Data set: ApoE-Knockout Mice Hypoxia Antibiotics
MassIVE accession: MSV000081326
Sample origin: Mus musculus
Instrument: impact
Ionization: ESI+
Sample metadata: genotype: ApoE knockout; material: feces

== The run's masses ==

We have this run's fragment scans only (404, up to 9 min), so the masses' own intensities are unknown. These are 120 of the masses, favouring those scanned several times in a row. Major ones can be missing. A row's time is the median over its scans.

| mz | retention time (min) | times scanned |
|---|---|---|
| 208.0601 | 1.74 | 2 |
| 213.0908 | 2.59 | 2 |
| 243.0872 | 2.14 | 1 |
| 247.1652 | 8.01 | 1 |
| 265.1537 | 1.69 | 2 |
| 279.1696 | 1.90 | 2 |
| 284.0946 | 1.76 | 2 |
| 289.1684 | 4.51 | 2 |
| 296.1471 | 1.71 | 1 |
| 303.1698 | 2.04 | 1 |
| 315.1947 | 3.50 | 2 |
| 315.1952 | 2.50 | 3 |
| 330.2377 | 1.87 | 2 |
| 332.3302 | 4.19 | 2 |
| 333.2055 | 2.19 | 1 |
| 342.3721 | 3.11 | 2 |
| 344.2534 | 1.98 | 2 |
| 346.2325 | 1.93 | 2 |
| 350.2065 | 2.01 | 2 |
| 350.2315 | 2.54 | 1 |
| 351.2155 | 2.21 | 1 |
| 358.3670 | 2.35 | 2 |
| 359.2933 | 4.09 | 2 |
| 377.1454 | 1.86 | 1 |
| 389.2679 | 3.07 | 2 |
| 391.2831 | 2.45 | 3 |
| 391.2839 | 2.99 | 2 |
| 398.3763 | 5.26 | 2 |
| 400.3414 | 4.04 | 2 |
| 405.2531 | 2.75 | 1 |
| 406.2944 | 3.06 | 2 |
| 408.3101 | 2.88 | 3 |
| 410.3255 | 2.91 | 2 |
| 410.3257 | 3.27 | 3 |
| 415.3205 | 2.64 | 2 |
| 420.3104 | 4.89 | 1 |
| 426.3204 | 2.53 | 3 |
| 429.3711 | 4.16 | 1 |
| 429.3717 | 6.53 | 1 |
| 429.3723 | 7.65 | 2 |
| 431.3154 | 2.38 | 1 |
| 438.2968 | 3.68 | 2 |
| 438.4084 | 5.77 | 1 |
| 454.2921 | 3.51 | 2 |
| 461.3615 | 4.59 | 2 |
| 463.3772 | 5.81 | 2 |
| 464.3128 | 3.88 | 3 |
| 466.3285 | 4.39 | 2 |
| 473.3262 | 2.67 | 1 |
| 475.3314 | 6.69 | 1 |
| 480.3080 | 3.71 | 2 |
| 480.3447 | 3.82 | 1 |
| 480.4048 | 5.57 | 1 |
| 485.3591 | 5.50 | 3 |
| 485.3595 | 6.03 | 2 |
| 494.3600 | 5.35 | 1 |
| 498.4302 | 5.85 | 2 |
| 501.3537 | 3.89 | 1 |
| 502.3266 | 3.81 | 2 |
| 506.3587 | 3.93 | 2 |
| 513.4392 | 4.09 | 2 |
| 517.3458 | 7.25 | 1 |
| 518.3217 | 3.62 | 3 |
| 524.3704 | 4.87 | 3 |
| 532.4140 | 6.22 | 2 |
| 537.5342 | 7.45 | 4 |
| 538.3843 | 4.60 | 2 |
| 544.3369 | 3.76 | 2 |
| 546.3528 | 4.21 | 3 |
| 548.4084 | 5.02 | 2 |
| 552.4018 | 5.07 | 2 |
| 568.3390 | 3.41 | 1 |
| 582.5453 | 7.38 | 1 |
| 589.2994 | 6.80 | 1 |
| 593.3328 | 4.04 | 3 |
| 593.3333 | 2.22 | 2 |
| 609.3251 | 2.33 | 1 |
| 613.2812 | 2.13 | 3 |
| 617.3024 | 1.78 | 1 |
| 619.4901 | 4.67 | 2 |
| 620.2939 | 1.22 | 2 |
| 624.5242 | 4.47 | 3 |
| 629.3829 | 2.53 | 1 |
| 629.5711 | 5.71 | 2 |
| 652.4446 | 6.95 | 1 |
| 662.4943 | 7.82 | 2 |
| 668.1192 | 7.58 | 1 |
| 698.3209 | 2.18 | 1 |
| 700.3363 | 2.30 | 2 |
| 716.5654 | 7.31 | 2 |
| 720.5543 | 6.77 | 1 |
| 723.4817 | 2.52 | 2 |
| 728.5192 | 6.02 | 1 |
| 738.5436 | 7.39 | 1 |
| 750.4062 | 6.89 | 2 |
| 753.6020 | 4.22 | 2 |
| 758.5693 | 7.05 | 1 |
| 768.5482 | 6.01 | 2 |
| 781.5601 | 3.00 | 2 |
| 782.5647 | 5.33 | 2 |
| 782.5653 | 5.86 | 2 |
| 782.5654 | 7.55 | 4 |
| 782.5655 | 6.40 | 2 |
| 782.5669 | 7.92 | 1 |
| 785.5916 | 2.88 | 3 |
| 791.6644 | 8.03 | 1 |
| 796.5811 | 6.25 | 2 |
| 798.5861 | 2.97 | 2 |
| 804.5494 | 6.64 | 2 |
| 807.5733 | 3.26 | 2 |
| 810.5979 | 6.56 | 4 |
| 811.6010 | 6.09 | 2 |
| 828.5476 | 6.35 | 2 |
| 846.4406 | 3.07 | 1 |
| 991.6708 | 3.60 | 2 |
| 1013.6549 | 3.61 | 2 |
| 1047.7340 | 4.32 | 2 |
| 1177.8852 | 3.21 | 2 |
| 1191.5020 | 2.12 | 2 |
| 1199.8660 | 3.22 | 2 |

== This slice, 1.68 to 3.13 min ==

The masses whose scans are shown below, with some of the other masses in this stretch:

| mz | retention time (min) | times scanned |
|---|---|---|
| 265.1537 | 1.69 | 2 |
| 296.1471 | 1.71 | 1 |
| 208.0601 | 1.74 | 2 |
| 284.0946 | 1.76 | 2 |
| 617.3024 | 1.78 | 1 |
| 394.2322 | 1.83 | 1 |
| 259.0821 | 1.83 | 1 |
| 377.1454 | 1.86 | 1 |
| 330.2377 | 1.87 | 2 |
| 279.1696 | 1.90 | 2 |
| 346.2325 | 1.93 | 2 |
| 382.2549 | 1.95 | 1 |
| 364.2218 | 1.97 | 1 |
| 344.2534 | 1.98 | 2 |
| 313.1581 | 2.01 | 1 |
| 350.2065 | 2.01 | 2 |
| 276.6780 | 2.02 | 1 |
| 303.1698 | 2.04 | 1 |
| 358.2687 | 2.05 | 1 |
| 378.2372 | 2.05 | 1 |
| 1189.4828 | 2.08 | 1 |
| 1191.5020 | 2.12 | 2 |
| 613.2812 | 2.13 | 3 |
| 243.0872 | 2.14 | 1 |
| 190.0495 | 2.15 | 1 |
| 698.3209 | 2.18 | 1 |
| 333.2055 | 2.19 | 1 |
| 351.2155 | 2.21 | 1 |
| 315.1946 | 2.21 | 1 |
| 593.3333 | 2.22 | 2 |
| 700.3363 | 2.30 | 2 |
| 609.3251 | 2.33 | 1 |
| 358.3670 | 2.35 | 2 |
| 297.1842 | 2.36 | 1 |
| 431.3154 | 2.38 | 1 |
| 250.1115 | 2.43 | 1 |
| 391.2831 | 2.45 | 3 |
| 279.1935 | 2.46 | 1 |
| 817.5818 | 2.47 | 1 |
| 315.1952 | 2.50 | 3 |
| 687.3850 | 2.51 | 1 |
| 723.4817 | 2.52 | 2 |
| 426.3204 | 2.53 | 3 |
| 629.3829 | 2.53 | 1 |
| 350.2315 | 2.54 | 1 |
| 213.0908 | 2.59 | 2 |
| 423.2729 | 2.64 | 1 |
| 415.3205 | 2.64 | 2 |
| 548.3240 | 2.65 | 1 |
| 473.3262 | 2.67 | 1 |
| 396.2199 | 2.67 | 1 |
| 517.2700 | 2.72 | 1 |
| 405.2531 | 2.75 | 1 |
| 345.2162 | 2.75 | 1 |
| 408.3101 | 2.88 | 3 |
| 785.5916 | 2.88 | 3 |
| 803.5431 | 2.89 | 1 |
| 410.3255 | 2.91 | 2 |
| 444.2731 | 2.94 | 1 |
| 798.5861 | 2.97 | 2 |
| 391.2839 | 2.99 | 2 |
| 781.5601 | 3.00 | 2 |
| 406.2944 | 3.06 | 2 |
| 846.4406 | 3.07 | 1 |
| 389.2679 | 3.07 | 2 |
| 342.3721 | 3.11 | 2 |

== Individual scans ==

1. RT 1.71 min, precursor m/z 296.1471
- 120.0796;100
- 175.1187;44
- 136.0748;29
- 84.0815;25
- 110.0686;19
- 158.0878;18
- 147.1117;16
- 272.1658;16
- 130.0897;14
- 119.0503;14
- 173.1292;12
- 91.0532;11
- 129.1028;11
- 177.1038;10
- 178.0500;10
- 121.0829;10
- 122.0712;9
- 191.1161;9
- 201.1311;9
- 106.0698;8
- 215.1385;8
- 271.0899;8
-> Tentative composition C15H22NO5+. This scan alone may not settle the call.
Peak formulas, by exact mass: 91.0532 C7H7+; 120.0796 C8H10N+; 136.0748 C8H10NO+; 178.0500 C9H8NO3+

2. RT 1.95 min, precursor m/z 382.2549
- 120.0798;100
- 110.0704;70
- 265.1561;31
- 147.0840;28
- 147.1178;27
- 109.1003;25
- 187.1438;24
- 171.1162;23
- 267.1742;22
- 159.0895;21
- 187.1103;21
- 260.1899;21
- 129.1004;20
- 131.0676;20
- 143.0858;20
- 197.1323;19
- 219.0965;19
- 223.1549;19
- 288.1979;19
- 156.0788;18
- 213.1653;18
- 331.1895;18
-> By mass alone: 171.1162 C13H15+, 143.0858 C11H11+, 120.0798 C8H10N+, 110.0704 C5H8N3+, 109.1003 C8H13+.

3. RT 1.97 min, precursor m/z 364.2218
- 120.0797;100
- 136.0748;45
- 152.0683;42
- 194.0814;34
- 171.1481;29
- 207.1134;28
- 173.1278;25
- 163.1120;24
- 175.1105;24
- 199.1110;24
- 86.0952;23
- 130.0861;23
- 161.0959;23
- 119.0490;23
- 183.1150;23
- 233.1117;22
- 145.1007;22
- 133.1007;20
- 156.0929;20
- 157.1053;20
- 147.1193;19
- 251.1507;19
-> By mass alone: 163.1120 C11H15O+, 145.1007 C11H13+, 133.1007 C10H13+, 130.0861 C6H12NO2+, 120.0797 C8H10N+, 86.0952 C5H12N+.

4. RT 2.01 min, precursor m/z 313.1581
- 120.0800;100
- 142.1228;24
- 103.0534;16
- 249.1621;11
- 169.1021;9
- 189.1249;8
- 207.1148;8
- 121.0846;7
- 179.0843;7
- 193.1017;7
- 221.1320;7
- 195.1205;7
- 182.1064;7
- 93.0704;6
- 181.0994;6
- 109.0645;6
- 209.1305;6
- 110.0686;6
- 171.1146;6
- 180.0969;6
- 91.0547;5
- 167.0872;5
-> By mass alone: 142.1228 C8H16NO+, 120.0800 C8H10N+, 109.0645 C7H9O+, 103.0534 C8H7+, 93.0704 C7H9+, 91.0547 C7H7+.

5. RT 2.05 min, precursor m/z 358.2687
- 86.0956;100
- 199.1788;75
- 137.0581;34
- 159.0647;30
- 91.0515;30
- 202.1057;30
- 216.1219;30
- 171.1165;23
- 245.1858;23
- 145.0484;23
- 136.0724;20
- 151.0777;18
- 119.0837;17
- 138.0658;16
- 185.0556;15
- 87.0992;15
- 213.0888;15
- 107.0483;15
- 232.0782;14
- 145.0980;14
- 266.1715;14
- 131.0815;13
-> By mass alone: 86.0956 C5H12N+. Ranked ion formulas (unconfirmed): C18H36N3O4+ 0.17.

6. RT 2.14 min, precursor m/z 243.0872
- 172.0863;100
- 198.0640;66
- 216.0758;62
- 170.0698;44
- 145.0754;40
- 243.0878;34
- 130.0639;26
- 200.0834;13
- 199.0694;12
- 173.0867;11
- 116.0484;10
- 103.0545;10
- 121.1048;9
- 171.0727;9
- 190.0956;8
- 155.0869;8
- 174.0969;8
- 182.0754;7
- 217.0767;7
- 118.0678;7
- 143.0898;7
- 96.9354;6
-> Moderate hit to lumichrome, Cc1cc2nc3[nH]c(=O)[nH]c(=O)c3nc2cc1C; C12H10N4O2 as [M+H]+. The formula is firmer than the structure.
Peak formulas, by exact mass: 103.0545 C8H7+; 130.0639 C9H8N+; 145.0754 C9H9N2+; 170.0698 C10H8N3+; 172.0863 C10H10N3+; 198.0640 C11H8N3O+; 216.0758 C11H10N3O2+; 243.0878 C12H11N4O2+ (precursor)

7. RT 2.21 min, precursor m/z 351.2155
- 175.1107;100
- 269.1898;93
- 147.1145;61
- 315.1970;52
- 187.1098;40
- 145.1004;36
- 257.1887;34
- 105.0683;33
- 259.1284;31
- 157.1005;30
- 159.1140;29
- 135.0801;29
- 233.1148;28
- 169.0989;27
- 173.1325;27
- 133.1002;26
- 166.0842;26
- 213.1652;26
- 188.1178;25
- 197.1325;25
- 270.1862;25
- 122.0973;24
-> Ion C20H31O5+, likely [M+H]+ of C20H30O5; structure open.

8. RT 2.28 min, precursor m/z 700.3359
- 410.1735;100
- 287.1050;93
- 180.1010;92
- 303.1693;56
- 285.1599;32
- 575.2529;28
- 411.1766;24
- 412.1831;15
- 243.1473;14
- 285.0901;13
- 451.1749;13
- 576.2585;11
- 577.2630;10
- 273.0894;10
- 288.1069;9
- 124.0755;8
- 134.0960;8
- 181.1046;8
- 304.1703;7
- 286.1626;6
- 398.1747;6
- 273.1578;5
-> Ion C35H50N5O8S+, likely [M+H]+ of C35H49N5O8S; structure open. Class: Tetrapyrroles and derivatives.
Peak formulas, by exact mass: 124.0755 C7H10NO+; 134.0960 C9H12N+; 180.1010 C10H14NO2+; 243.1473 C15H19N2O+; 273.1578 C16H21N2O2+; 303.1693 C17H23N2O3+; 410.1735 C19H28N3O5S+
Ranked candidates for C35H49N5O8S [M+H]+: 6% CCC1=C(C)C(Cc2[nH]c(Cc3[nH]c(CC4NC(=O)C(C)=C4CC)c(C)c3CCC(=O)O)c(CCC(=O)NCCS(=O)(=O)O)c2C)NC1=O (in silico); 5% CCC1=C(C)C(Cc2[nH]c(Cc3[nH]c(CC4NC(=O)C(C)=C4CC)c(C)c3CCC(=O)NCCS(=O)(=O)O)c(CCC(=O)O)c2C)NC1=O (in silico); 89% something else

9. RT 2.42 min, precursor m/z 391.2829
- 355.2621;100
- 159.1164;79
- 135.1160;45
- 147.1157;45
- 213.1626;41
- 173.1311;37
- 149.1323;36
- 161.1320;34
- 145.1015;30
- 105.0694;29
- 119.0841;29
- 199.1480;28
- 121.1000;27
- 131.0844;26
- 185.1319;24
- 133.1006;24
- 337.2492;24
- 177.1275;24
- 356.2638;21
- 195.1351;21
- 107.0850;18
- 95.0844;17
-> Ion C24H39O4+, likely [M+H]+ of C24H38O4; structure open. Class: Steroids and steroid derivatives.
Peak formulas, by exact mass: 95.0844 C7H11+; 105.0694 C8H9+; 107.0850 C8H11+; 119.0841 C9H11+; 121.1000 C9H13+; 131.0844 C10H11+; 133.1006 C10H13+; 135.1160 C10H15+; 147.1157 C11H15+; 149.1323 C11H17+; 159.1164 C12H15+; 161.1320 C12H17+; 173.1311 C13H17+; 177.1275 C12H17O+; 185.1319 C14H17+; 199.1480 C15H19+; 213.1626 C16H21+; 337.2492 C24H33O+; 355.2621 C24H35O2+
Ranked candidates: 16% CC(CCC(=O)O)C1CCC2C3CC(=O)C4CC(O)CCC4(C)C3CCC12C as [M+H]+; 6% 3beta,7beta-Dihydroxychol-5-en-24-oic Acid, CC(CCC(=O)O)C1CCC2C3C(O)C=C4CC(O)CCC4(C)C3CCC12C as [M+H]+; 4% Muricholic acid, CC(CCC(=O)O)C1CCC2C3C(O)C(O)C4CC(O)CCC4(C)C3CCC12C as [M+H-H2O]+; 4% 12alpha-hydroxy-3-oxo-5beta-cholan-24-oate, CC(CCC(=O)O)C1CCC2C3CCC4CC(=O)CCC4(C)C3CC(O)C12C as [M+H]+; 70% something else

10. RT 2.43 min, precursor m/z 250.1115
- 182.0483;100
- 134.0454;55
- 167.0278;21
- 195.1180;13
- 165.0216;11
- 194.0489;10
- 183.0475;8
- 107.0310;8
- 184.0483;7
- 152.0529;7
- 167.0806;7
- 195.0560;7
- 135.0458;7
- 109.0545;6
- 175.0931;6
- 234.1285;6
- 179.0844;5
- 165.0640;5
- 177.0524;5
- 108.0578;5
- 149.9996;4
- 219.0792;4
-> Ion C11H16N5S+, likely [M+H]+ of C11H15N5S; structure open.
Peak formulas, by exact mass: 134.0454 C5H4N5+; 152.0529 C8H10NS+; 165.0216 C6H5N4S+; 182.0483 C6H8N5S+; 194.0489 C7H8N5S+
Ranked candidates for C11H15N5S [M+H]+: 34% N-(3-methylbut-2-enyl)-2-methylsulfanyl-7H-purin-6-amine, CSc1nc(NCC=C(C)C)c2[nH]cnc2n1; 66% something else

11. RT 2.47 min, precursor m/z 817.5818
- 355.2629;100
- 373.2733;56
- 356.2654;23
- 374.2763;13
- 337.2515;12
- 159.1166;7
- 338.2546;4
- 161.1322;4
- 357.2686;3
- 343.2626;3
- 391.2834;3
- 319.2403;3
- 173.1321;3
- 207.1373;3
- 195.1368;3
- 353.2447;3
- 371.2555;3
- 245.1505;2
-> Composition C48H81O10+; not identified further.
Peak formulas, by exact mass: 159.1166 C12H15+; 337.2515 C24H33O+; 355.2629 C24H35O2+; 373.2733 C24H37O3+

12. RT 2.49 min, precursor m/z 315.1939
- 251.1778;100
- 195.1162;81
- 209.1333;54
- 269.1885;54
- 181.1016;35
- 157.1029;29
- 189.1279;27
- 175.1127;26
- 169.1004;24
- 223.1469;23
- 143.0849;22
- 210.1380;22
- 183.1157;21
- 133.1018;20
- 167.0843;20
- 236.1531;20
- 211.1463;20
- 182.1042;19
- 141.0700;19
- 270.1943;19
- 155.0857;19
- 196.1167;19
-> Composition C20H27O3+; not identified further.
Peak formulas, by exact mass: 141.0700 C11H9+; 143.0849 C11H11+; 155.0857 C12H11+; 167.0843 C13H11+; 169.1004 C13H13+; 183.1157 C14H15+; 195.1162 C15H15+; 211.1463 C16H19+; 223.1469 C17H19+; 251.1778 C19H23+; 269.1885 C19H25O+

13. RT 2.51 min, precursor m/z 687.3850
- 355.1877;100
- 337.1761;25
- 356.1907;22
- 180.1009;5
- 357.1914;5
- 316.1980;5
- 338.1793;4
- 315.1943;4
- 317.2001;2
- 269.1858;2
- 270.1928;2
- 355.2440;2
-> Composition C40H56NaO8+; not identified further.

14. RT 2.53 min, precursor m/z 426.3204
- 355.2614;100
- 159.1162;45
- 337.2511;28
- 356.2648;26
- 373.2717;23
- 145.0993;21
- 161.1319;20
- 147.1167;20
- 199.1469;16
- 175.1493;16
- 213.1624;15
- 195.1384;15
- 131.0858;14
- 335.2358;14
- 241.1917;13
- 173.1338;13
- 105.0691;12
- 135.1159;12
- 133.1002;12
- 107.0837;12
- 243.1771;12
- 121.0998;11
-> Likely Muricholic acid, CC(CCC(=O)O)C1CCC2C3C(O)C(O)C4CC(O)CCC4(C)C3CCC12C (C24H40O5, [M+NH4]+). Class: Steroids and steroid derivatives.
Peak formulas, by exact mass: 105.0691 C8H9+; 121.0998 C9H13+; 131.0858 C10H11+; 133.1002 C10H13+; 135.1159 C10H15+; 147.1167 C11H15+; 159.1162 C12H15+; 161.1319 C12H17+; 199.1469 C15H19+; 213.1624 C16H21+; 337.2511 C24H33O+; 355.2614 C24H35O2+; 373.2717 C24H37O3+
Ranked candidates for C24H40O5 [M+NH4]+: 70% Muricholic acid, CC(CCC(=O)O)C1CCC2C3C(O)C(O)C4CC(O)CCC4(C)C3CCC12C; 5% CC(CCC(=O)O)C1CCC2C3C(O)CC4CC(O)CCC4(C)C3C(O)CC12C; 25% something else

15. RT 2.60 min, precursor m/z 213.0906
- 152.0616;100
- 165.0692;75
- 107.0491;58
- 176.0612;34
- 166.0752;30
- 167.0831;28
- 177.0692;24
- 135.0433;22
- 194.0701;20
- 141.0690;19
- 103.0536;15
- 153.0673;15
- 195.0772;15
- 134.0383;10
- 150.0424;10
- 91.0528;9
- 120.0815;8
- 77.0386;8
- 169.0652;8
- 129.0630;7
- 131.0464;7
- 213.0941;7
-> Composition C14H13O2+; not identified further.
Peak formulas, by exact mass: 77.0386 C6H5+; 91.0528 C7H7+; 103.0536 C8H7+; 107.0491 C7H7O+; 135.0433 C8H7O2+; 141.0690 C11H9+; 152.0616 C12H8+•; 165.0692 C13H9+; 176.0612 C14H8+•; 177.0692 C14H9+

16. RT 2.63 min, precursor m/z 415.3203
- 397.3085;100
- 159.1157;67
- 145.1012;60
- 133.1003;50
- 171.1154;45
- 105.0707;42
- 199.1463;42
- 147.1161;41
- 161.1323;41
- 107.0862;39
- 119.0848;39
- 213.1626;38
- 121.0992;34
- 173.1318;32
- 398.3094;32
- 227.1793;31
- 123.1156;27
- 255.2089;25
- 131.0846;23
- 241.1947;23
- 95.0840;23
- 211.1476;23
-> Composition C27H43O3+; not identified further.
Peak formulas, by exact mass: 119.0848 C9H11+; 123.1156 C9H15+; 131.0846 C10H11+; 133.1003 C10H13+; 145.1012 C11H13+; 147.1161 C11H15+; 159.1157 C12H15+; 161.1323 C12H17+; 171.1154 C13H15+; 173.1318 C13H17+; 199.1463 C15H19+; 211.1476 C16H19+; 213.1626 C16H21+; 227.1793 C17H23+; 241.1947 C18H25+; 255.2089 C19H27+; 397.3085 C27H41O2+

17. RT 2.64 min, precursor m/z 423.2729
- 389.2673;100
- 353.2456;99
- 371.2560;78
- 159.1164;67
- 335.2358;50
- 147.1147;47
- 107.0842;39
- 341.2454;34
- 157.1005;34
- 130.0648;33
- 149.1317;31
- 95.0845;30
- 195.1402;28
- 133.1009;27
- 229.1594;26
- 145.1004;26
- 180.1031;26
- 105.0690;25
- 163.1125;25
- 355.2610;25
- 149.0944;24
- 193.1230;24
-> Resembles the [M+H]+ spectrum of a known compound (CC(CCC(=O)O)C1CCC2C3C(=O)C(O)C4CC(O)CCC4(C)C3CCC12C, m/z 407.2792); the precursor differs by +O. So [M+H]+ of C24H38O6. Treat the relationship as a lead only.
Peak formulas, by exact mass: 95.0845 C7H11+; 105.0690 C8H9+; 107.0842 C8H11+; 133.1009 C10H13+; 145.1004 C11H13+; 149.0944 C10H13O+; 149.1317 C11H17+; 157.1005 C12H13+; 159.1164 C12H15+

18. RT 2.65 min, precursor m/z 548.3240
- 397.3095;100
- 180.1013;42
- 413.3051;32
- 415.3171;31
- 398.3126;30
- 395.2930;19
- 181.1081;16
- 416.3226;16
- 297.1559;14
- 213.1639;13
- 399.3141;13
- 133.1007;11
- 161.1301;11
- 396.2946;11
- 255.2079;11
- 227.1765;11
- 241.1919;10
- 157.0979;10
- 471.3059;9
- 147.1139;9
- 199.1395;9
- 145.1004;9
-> Composition C27H50NO8S+; not identified further.
Peak formulas, by exact mass: 133.1007 C10H13+; 145.1004 C11H13+; 180.1013 C10H14NO2+; 181.1081 C10H15NO2+•; 213.1639 C16H21+; 255.2079 C19H27+; 297.1559 C15H23NO5+•; 396.2946 C19H42NO7+; 397.3095 C24H45O2S+; 413.3051 C24H45O3S+

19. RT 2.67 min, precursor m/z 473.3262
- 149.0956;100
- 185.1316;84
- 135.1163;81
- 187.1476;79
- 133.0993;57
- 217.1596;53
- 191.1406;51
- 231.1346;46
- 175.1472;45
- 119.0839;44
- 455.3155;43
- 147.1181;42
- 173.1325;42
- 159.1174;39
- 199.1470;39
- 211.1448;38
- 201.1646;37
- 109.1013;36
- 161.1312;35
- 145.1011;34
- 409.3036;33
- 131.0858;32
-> Composition C29H45O5+; not identified further.
Peak formulas, by exact mass: 109.1013 C8H13+; 131.0858 C10H11+; 135.1163 C10H15+; 145.1011 C11H13+; 149.0956 C10H13O+; 161.1312 C12H17+; 173.1325 C13H17+; 175.1472 C13H19+; 185.1316 C14H17+; 187.1476 C14H19+; 199.1470 C15H19+; 455.3155 C29H43O4+

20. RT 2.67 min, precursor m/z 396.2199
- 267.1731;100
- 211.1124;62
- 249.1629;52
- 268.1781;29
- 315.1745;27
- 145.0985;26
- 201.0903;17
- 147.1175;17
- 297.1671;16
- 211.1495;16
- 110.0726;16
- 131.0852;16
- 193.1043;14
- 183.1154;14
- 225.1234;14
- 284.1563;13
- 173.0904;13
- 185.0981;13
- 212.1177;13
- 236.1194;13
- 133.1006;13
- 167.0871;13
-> By mass alone: 133.1006 C10H13+, 131.0852 C10H11+.

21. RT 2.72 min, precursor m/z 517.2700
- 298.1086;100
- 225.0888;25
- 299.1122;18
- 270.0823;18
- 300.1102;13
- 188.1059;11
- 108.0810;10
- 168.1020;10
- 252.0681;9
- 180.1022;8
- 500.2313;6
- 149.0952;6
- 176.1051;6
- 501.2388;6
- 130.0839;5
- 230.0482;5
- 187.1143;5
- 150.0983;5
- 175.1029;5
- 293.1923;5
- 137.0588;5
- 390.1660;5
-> By mass alone: 168.1020 C9H14NO2+, 108.0810 C7H10N+.

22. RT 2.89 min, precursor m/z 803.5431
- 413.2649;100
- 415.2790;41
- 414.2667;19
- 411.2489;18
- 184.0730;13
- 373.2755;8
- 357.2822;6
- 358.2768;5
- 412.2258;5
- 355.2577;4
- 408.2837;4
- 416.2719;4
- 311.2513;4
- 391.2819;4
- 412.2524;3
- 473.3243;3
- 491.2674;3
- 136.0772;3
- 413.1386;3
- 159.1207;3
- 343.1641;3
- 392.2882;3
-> Composition C48H76NaO8+; not identified further.
Peak formulas, by exact mass: 355.2577 C22H36NaO2+; 415.2790 C24H40NaO4+

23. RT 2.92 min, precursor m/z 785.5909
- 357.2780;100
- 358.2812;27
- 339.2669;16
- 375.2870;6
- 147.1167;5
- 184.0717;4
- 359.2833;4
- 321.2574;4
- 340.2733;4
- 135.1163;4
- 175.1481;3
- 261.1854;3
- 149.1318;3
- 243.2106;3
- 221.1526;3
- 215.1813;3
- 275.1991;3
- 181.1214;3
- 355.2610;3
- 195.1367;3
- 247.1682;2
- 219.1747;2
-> Composition C48H81O8+; not identified further. Class: Steroids and steroid derivatives.
Peak formulas, by exact mass: 147.1167 C11H15+; 339.2669 C24H35O+; 357.2780 C24H37O2+; 375.2870 C24H39O3+

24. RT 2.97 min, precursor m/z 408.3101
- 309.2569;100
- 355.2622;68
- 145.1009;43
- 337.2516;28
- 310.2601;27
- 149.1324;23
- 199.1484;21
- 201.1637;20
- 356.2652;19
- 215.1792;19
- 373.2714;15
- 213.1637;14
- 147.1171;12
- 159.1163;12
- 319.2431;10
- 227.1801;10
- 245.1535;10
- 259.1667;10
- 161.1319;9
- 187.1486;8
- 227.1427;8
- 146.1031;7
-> Tentative: 12-Ketolithocholic acid (C24H38O4, [M+NH4]+), CC(CCC(=O)O)C1CCC2C3CCC4CC(O)CCC4(C)C3CC(=O)C12C, or a close isomer.
Peak formulas, by exact mass: 145.1009 C11H13+; 149.1324 C11H17+; 159.1163 C12H15+; 161.1319 C12H17+; 199.1484 C15H19+; 201.1637 C15H21+; 213.1637 C16H21+; 215.1792 C16H23+; 309.2569 C23H33+; 337.2516 C24H33O+; 355.2622 C24H35O2+; 373.2714 C24H37O3+

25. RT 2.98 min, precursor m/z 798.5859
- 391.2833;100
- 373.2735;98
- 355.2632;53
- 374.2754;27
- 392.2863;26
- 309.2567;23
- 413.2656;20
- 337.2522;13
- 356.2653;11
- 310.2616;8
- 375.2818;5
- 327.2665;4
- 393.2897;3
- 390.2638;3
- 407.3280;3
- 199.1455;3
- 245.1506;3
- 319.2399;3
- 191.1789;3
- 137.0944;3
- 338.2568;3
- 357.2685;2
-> Composition C48H80NO8+; not identified further. Another ion of the same compound would help confirm this.
Peak formulas, by exact mass: 309.2567 C23H33+; 337.2522 C24H33O+; 355.2632 C24H35O2+; 373.2735 C24H37O3+; 391.2833 C24H39O4+; 413.2656 C26H37O4+

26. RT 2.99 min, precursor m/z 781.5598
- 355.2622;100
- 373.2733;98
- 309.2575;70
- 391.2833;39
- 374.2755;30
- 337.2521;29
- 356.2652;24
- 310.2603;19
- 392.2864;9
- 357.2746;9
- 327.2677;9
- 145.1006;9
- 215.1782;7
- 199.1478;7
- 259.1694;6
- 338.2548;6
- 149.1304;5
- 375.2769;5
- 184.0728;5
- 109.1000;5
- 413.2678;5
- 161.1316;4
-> Composition C48H77O8+; not identified further.
Peak formulas, by exact mass: 109.1000 C8H13+; 145.1006 C11H13+; 199.1478 C15H19+; 215.1782 C16H23+; 259.1694 C17H23O2+; 309.2575 C23H33+; 327.2677 C23H35O+; 337.2521 C24H33O+; 355.2622 C24H35O2+; 373.2733 C24H37O3+; 391.2833 C24H39O4+; 413.2678 C26H37O4+

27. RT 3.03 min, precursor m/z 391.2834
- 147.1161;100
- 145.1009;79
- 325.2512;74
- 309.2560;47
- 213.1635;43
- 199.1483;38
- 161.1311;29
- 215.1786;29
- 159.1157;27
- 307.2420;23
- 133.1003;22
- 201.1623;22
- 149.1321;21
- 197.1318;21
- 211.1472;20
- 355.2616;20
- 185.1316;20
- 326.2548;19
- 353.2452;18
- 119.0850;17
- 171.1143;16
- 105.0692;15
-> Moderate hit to 12-Ketolithocholic acid, CC(CCC(=O)O)C1CCC2C3CCC4CC(O)CCC4(C)C3CC(=O)C12C; C24H38O4 as [M+H]+. The formula is firmer than the structure.
Peak formulas, by exact mass: 105.0692 C8H9+; 119.0850 C9H11+; 133.1003 C10H13+; 145.1009 C11H13+; 147.1161 C11H15+; 149.1321 C11H17+; 159.1157 C12H15+; 161.1311 C12H17+; 185.1316 C14H17+; 199.1483 C15H19+; 201.1623 C15H21+; 211.1472 C16H19+; 213.1635 C16H21+; 215.1786 C16H23+; 309.2560 C23H33+; 355.2616 C24H35O2+

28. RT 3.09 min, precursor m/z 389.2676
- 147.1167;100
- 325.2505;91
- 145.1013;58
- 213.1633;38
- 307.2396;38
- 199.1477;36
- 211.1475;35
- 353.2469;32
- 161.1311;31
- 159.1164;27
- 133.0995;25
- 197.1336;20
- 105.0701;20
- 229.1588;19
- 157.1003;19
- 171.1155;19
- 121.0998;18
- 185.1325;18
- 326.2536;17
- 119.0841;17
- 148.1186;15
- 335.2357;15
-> Composition C24H37O4+; not identified further.
Peak formulas, by exact mass: 105.0701 C8H9+; 119.0841 C9H11+; 121.0998 C9H13+; 145.1013 C11H13+; 147.1167 C11H15+; 157.1003 C12H13+; 159.1164 C12H15+; 161.1311 C12H17+; 171.1155 C13H15+; 185.1325 C14H17+; 199.1477 C15H19+; 211.1475 C16H19+; 213.1633 C16H21+; 229.1588 C16H21O+; 307.2396 C23H31+; 325.2505 C23H33O+; 335.2357 C24H31O+; 353.2469 C24H33O2+

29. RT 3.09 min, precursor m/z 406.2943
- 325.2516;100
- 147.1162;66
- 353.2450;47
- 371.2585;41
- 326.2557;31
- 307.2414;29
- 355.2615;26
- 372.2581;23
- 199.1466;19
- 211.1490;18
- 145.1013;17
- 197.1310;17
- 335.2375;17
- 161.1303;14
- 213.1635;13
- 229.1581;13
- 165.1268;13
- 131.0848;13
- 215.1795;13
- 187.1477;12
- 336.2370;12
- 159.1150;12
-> Ion C24H40NO4+, likely [M+NH4]+ of C24H36O4; structure open.
Peak formulas, by exact mass: 131.0848 C10H11+; 145.1013 C11H13+; 147.1162 C11H15+; 159.1150 C12H15+; 165.1268 C11H17O+; 187.1477 C14H19+; 197.1310 C15H17+; 199.1466 C15H19+; 213.1635 C16H21+; 215.1795 C16H23+; 229.1581 C16H21O+; 307.2414 C23H31+; 325.2516 C23H33O+; 353.2450 C24H33O2+; 371.2585 C24H35O3+
Ranked candidates for C24H36O4 [M+NH4]+: 45% 3,12-Diketocholanic acid, CC(CCC(=O)O)C1CCC2C3CCC4CC(=O)CCC4(C)C3CC(=O)C12C; 7% 3,7-Diketocholanic acid, CC(CCC(=O)O)C1CCC2C3C(=O)CC4CC(=O)CCC4(C)C3CCC12C; 48% something else

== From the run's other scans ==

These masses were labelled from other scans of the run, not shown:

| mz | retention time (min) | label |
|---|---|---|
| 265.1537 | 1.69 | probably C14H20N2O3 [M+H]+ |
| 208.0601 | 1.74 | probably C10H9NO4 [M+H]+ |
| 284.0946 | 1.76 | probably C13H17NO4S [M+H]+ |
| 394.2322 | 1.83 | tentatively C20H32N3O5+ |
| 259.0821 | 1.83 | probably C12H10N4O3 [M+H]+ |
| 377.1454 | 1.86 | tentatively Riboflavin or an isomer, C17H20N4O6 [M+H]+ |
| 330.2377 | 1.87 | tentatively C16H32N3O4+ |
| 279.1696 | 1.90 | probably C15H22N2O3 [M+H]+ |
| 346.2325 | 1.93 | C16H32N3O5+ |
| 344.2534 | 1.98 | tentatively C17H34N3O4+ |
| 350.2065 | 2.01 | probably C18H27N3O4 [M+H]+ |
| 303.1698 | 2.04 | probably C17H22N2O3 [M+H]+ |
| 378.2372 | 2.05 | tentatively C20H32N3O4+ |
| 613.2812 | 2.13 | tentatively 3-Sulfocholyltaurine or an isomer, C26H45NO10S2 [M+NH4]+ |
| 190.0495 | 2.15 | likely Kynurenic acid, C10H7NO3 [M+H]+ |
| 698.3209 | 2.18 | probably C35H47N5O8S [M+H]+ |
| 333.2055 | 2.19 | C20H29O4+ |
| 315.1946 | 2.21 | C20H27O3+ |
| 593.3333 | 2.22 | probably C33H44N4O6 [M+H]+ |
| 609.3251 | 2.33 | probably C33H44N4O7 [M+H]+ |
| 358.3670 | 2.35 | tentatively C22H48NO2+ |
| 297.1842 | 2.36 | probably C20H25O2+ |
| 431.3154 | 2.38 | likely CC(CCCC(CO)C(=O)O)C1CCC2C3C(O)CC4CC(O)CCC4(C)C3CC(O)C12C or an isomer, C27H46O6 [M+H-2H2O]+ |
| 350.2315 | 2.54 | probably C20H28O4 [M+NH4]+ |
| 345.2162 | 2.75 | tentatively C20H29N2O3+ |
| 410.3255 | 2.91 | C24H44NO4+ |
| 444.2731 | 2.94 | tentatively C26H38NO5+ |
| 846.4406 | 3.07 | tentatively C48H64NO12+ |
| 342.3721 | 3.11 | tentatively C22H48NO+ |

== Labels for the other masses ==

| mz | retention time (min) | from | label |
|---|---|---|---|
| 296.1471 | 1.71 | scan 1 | tentatively C15H22NO5+ |
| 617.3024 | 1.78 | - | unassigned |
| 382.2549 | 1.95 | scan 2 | unassigned |
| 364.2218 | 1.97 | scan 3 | unassigned |
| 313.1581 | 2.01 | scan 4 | unassigned |
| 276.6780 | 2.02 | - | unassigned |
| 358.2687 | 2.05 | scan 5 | unassigned |
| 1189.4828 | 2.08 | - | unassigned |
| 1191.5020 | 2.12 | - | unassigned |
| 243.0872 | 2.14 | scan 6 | tentatively lumichrome or an isomer, C12H10N4O2 [M+H]+ |
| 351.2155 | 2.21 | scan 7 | probably C20H30O5 [M+H]+ |
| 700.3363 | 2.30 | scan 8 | probably C35H49N5O8S [M+H]+ |
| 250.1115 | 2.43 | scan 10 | probably C11H15N5S [M+H]+ |
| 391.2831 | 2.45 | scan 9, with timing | probably [M+H-H2O]+ of the molecule that gives 426.3204 (likely Muricholic acid) |
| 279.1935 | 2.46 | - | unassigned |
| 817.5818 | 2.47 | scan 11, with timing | probably [2M+H]+ of the molecule that gives 426.3204 (likely Muricholic acid) |
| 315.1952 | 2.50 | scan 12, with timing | probably [M+H-H2O]+ of the molecule that gives 350.2315 (C20H28O4) |
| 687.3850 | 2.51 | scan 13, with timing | probably [2M+Na]+ of the molecule that gives 350.2315 (C20H28O4) |
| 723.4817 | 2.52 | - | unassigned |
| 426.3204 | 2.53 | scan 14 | likely Muricholic acid, C24H40O5 [M+NH4]+ |
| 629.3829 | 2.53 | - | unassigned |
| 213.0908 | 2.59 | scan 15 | C14H13O2+ |
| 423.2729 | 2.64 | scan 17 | probably C24H38O6 [M+H]+ |
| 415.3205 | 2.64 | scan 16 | C27H43O3+ |
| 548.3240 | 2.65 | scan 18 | C27H50NO8S+ |
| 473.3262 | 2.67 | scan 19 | C29H45O5+ |
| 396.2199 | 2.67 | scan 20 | unassigned |
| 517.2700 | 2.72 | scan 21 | unassigned |
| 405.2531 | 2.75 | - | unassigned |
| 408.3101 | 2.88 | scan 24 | tentatively 12-Ketolithocholic acid or an isomer, C24H38O4 [M+NH4]+ |
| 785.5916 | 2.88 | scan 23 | C48H81O8+ |
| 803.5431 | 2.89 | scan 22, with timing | probably [2M+Na]+ of the molecule that gives 408.3101 (tentatively 12-Ketolithocholic acid or an isomer) |
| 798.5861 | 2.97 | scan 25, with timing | probably [2M+NH4]+ of the molecule that gives 391.2839 (tentatively 12-Ketolithocholic acid or an isomer) |
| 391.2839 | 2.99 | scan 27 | tentatively 12-Ketolithocholic acid or an isomer, C24H38O4 [M+H]+ |
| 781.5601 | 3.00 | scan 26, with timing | probably [2M+H]+ of the molecule that gives 391.2839 (tentatively 12-Ketolithocholic acid or an isomer) |
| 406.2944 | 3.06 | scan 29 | probably C24H36O4 [M+NH4]+ |
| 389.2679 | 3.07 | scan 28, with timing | probably [M+H]+ of the molecule that gives 406.2944 (C24H36O4) |

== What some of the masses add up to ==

- At 2.53 min, 3 masses probably come from one molecule, likely Muricholic acid (C24H40O5): 426.3204 [M+NH4]+, 391.2831 [M+H-H2O]+ and 817.5818 [2M+H]+.
- At 2.54 min, 3 masses probably come from one molecule, C20H28O4: 350.2315 [M+NH4]+, 315.1952 [M+H-H2O]+ and 687.3850 [2M+Na]+.
- At 2.88 min, 2 masses probably come from one molecule, tentatively 12-Ketolithocholic acid or an isomer (C24H38O4): 408.3101 [M+NH4]+ and 803.5431 [2M+Na]+.
- At 2.99 min, 3 masses probably come from one molecule, tentatively 12-Ketolithocholic acid or an isomer (C24H38O4): 391.2839 [M+H]+, 781.5601 [2M+H]+ and 798.5861 [2M+NH4]+.
- At 3.06 min, 2 masses probably come from one molecule, C24H36O4: 406.2944 [M+NH4]+ and 389.2679 [M+H]+.